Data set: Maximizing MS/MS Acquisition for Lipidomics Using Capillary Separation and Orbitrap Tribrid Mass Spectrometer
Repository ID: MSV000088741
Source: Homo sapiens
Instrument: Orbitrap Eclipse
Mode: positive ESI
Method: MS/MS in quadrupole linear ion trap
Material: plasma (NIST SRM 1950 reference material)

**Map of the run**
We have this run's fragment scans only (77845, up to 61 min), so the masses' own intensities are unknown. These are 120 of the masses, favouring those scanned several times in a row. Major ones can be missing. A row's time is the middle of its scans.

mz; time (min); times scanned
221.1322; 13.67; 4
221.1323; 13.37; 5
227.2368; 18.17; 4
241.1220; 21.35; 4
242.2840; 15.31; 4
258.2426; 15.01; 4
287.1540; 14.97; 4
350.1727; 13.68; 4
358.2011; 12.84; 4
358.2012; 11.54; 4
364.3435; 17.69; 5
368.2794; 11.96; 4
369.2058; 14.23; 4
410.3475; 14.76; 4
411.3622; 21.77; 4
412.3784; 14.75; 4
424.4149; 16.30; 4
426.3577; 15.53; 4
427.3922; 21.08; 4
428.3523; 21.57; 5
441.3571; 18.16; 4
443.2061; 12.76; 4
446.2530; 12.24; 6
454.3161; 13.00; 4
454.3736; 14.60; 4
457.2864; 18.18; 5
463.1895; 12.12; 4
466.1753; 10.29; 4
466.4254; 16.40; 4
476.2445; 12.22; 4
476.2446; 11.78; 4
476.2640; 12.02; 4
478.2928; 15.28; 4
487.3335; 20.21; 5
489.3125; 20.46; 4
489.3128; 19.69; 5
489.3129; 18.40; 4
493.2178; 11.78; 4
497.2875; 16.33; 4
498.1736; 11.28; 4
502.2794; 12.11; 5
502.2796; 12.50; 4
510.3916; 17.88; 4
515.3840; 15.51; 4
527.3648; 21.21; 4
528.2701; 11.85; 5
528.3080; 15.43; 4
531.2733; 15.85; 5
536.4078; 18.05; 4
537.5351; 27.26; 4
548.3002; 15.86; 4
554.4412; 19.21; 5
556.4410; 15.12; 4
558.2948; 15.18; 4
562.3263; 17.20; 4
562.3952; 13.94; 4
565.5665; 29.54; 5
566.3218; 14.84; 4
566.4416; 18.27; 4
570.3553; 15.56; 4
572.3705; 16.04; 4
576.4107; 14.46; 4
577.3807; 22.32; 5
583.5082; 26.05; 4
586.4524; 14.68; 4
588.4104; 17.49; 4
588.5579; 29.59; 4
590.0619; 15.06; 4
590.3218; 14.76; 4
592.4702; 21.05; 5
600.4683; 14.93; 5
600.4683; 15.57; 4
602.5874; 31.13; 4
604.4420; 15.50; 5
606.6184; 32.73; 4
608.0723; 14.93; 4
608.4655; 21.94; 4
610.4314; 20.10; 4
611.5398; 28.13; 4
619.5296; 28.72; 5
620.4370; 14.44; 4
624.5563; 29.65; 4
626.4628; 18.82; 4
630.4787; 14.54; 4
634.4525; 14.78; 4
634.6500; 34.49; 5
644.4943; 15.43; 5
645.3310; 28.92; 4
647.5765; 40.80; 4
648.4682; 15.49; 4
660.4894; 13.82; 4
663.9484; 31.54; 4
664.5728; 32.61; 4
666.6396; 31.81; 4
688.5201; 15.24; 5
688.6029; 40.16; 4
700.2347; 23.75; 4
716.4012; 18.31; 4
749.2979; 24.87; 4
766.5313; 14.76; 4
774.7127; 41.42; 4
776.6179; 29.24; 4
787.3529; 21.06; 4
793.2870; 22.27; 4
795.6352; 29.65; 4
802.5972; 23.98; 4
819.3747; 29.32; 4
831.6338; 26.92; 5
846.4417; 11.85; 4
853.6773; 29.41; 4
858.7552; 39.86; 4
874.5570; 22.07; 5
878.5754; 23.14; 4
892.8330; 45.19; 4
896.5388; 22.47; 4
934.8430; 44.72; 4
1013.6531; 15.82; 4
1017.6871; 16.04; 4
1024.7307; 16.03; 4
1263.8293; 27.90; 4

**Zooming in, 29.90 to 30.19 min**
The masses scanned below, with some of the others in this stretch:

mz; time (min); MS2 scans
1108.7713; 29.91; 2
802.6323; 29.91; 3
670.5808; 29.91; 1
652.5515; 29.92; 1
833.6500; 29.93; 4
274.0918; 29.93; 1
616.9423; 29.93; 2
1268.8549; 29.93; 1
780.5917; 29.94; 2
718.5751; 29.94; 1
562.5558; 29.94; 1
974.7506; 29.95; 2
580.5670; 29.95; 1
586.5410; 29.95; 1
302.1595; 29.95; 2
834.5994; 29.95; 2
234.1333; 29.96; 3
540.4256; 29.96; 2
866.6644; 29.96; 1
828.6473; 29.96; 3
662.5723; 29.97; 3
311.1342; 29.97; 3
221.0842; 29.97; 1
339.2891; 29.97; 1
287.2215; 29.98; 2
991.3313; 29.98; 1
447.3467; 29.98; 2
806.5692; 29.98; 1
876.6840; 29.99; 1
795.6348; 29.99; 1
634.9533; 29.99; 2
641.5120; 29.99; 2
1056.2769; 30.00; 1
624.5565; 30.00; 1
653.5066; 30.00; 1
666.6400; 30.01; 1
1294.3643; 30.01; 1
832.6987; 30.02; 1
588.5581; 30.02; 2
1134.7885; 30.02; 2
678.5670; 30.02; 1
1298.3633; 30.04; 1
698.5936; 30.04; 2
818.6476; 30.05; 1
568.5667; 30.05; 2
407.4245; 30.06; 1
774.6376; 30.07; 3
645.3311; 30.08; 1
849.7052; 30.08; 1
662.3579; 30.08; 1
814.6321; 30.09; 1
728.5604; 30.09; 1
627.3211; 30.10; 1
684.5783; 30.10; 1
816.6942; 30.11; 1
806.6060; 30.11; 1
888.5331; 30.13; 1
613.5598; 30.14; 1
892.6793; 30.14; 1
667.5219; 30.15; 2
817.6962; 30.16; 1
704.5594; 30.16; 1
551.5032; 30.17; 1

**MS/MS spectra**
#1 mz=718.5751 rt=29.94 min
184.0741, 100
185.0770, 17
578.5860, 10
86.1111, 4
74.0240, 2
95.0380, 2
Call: [M+H]+ of PC O-32:1, C40H80NO7P (rule-based lipid annotation). Only the total of carbons and double bonds is known.
Assigned peaks: 578.5860 C38H76NO2+

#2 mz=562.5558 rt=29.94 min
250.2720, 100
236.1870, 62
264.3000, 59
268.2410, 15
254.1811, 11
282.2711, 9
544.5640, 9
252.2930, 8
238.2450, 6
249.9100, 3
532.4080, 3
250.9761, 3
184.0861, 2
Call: Ion formula probably C37H72NO2+. This ion alone may not settle the call. Much of the strong signal is not assigned to this ion.

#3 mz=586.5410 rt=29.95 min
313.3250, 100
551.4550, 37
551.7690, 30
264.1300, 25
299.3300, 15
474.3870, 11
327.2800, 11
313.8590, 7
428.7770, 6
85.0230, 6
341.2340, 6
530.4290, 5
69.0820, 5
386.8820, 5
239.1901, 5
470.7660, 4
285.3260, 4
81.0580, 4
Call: Ion formula probably C35H72NO5+. Much of the strong signal is not assigned to this ion.

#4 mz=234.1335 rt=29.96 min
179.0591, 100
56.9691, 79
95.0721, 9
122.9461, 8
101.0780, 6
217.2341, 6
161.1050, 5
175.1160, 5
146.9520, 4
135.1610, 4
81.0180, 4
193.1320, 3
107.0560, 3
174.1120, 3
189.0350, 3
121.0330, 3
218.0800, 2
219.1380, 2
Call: Ion formula probably C10H20NO5+. Much of the strong signal is not assigned to this ion.

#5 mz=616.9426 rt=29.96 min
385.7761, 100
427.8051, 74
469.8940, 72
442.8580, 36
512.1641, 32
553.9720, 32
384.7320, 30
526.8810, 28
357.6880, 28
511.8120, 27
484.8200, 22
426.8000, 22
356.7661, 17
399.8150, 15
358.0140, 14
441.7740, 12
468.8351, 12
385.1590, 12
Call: Likely inorganic or metal-containing ion.

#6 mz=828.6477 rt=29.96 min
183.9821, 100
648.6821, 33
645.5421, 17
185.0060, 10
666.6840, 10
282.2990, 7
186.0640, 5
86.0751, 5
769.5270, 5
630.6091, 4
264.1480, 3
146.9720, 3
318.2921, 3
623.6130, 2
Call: Composition C47H91NO8P+; not identified further. A better scan would help confirm this. Much of the strong signal is not assigned to this ion.

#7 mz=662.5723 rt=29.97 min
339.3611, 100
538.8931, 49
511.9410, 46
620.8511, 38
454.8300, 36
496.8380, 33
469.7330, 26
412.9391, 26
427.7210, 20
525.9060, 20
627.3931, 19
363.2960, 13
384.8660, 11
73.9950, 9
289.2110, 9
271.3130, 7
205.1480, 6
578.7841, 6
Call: Ion formula probably C41H76NO5+.

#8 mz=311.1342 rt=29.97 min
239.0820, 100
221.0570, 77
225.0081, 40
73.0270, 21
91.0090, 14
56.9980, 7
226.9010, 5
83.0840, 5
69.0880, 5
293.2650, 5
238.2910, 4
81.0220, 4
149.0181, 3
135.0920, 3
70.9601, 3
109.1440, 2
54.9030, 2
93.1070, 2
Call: Likely siloxane background ion. A better scan would help confirm this.

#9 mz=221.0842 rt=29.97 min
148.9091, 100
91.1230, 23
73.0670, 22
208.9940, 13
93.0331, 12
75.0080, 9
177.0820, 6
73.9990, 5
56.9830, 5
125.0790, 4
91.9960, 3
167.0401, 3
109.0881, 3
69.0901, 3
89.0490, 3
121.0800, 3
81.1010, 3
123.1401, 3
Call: No confident formula. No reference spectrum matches.

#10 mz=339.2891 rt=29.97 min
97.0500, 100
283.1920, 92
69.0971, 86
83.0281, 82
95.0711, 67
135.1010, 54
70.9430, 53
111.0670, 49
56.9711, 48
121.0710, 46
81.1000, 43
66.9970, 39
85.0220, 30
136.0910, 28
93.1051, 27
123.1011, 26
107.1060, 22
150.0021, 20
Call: No confident formula. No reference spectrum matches.

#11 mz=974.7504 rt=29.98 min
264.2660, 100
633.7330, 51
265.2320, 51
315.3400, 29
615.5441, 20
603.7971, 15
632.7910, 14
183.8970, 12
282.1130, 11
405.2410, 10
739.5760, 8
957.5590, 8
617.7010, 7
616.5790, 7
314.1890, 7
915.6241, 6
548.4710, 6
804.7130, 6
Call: Ion formula probably C54H104NO13+.

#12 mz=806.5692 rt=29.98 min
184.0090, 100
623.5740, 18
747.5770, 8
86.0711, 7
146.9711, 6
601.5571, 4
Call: Ion formula probably C46H81NO8P+.

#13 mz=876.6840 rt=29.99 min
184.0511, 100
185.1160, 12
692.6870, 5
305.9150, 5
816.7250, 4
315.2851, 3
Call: Ion C52H95NO7P+, likely [M+H]+ of C52H94NO7P; structure open. A better scan would help confirm this.
Assigned peaks: 185.1160 C10H17O3+; 692.6870 C45H90NO3+

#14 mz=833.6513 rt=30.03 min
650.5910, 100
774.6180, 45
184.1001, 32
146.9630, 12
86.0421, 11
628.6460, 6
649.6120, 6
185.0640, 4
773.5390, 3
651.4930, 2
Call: Composition C47H91N2NaO6P+; not identified further. A better scan would help confirm this.

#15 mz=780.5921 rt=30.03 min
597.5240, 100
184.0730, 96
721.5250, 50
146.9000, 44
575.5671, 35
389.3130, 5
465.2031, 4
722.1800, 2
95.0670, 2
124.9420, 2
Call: Ion formula probably C45H83NO7P+. A better scan would help confirm this.
Assigned peaks: 184.0730 C5H15NO4P+; 597.5240 C40H69O3+

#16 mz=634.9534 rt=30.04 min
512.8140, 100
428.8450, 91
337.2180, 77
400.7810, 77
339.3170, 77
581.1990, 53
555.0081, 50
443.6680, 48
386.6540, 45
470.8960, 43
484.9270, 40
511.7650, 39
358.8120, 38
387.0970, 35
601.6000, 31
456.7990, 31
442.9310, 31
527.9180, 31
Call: Likely inorganic or metal-containing ion.

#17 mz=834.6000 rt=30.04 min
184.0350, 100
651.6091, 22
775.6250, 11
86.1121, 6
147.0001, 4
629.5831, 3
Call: Ion formula probably C48H85NO8P+.

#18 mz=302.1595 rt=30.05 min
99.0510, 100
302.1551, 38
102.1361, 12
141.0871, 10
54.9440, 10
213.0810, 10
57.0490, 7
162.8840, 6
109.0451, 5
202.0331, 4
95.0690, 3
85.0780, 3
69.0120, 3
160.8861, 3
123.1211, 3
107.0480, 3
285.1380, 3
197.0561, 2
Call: Composition C14H24NO6+; not identified further. A better scan would help confirm this. Much of the strong signal is not assigned to this ion.

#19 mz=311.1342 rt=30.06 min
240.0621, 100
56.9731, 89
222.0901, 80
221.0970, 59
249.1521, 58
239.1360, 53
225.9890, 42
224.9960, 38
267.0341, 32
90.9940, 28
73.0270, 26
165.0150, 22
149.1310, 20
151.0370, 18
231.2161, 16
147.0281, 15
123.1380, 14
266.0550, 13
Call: Likely siloxane background ion. A better scan would help confirm this.

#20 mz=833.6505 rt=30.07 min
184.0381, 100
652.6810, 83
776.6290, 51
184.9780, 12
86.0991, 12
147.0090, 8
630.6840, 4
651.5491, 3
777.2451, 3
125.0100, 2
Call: Ion C47H91N2NaO6P+, likely [M+Na]+ of C47H91N2O6P; structure open. Likely class: Sphingolipids. A better scan would help confirm this.
Assigned peaks: 184.0381 C11H6NO2+

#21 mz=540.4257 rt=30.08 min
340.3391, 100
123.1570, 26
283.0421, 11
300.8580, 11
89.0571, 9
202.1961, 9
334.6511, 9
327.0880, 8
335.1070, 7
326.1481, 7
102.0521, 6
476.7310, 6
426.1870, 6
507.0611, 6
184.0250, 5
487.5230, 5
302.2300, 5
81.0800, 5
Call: Ion formula probably C31H58NO6+.

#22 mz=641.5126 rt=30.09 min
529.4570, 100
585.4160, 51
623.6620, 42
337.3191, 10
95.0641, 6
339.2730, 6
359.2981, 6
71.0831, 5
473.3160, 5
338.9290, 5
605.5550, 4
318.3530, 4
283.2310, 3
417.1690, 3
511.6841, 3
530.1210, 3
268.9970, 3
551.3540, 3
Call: Ion formula probably C39H70NaO5+. This ion alone may not settle the call.

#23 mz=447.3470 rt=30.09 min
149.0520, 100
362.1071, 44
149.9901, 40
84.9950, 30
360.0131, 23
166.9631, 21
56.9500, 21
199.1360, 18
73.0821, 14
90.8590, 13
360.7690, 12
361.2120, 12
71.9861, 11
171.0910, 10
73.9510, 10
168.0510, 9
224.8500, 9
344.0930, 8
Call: Ion formula probably C28H47O4+. A better scan would help confirm this. Much of the strong signal is not assigned to this ion.

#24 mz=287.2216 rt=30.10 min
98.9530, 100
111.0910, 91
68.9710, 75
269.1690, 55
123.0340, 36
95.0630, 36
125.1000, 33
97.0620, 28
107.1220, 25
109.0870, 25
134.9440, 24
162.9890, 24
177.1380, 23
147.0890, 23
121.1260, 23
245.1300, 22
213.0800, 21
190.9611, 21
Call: No confident formula. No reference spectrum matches.

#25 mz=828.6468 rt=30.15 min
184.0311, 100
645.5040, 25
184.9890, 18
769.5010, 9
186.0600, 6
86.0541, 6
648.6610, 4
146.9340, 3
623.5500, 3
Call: Ion formula probably C47H91NO8P+.
Assigned peaks: 648.6610 C43H86NO2+

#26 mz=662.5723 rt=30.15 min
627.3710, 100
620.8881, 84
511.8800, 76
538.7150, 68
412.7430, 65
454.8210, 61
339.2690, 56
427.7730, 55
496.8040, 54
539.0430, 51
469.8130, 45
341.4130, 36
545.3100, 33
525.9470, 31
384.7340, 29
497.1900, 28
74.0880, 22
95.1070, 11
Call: Ion formula probably C41H76NO5+. Much of the strong signal is not assigned to this ion.

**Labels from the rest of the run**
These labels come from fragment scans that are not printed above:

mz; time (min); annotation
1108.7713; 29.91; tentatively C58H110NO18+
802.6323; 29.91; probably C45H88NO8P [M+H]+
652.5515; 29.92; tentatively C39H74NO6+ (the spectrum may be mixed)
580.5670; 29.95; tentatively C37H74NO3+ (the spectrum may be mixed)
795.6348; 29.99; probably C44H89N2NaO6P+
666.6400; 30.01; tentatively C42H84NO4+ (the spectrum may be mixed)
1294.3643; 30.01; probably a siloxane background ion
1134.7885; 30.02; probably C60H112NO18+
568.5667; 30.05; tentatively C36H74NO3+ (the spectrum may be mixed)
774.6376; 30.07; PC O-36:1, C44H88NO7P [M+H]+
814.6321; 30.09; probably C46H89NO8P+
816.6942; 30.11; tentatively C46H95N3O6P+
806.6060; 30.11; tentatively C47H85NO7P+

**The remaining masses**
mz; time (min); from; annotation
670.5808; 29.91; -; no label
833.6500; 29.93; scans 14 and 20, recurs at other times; probably C47H91N2O6P [M+Na]+ (perhaps background, or a peak's tail)
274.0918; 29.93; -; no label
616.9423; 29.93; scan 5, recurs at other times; probably an inorganic or metal-containing ion (perhaps background, or a peak's tail)
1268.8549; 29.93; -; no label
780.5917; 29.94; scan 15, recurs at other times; tentatively C45H83NO7P+ (perhaps background, or a peak's tail)
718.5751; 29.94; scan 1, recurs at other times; PC O-32:1, C40H80NO7P [M+H]+ (perhaps background, or a peak's tail)
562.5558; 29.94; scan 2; tentatively C37H72NO2+ (the spectrum may be mixed)
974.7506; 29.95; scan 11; tentatively C54H104NO13+
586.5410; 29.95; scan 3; tentatively C35H72NO5+ (the spectrum may be mixed)
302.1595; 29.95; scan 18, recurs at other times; probably C14H24NO6+ (the spectrum may be mixed) (perhaps background, or a peak's tail)
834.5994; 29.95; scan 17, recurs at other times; tentatively C48H85NO8P+ (perhaps background, or a peak's tail)
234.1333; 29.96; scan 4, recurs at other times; tentatively C10H20NO5+ (the spectrum may be mixed) (perhaps background, or a peak's tail)
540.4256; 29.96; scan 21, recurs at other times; tentatively C31H58NO6+ (perhaps background, or a peak's tail)
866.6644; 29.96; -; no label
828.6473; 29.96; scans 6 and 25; probably C47H91NO8P+ (the spectrum may be mixed)
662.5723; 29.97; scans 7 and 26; tentatively C41H76NO5+
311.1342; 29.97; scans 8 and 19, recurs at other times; probably a siloxane background ion (perhaps background, or a peak's tail)
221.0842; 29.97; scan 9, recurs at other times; no label (perhaps background, or a peak's tail)
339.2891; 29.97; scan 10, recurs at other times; no label (perhaps background, or a peak's tail)
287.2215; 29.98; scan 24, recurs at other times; no label (perhaps background, or a peak's tail)
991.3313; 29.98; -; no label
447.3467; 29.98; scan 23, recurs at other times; tentatively C28H47O4+ (the spectrum may be mixed) (perhaps background, or a peak's tail)
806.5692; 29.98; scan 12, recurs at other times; tentatively C46H81NO8P+ (perhaps background, or a peak's tail)
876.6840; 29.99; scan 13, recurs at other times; probably C52H94NO7P [M+H]+ (perhaps background, or a peak's tail)
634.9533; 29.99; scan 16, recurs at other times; probably an inorganic or metal-containing ion (perhaps background, or a peak's tail)
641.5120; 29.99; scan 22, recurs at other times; tentatively C39H70NaO5+ (perhaps background, or a peak's tail)
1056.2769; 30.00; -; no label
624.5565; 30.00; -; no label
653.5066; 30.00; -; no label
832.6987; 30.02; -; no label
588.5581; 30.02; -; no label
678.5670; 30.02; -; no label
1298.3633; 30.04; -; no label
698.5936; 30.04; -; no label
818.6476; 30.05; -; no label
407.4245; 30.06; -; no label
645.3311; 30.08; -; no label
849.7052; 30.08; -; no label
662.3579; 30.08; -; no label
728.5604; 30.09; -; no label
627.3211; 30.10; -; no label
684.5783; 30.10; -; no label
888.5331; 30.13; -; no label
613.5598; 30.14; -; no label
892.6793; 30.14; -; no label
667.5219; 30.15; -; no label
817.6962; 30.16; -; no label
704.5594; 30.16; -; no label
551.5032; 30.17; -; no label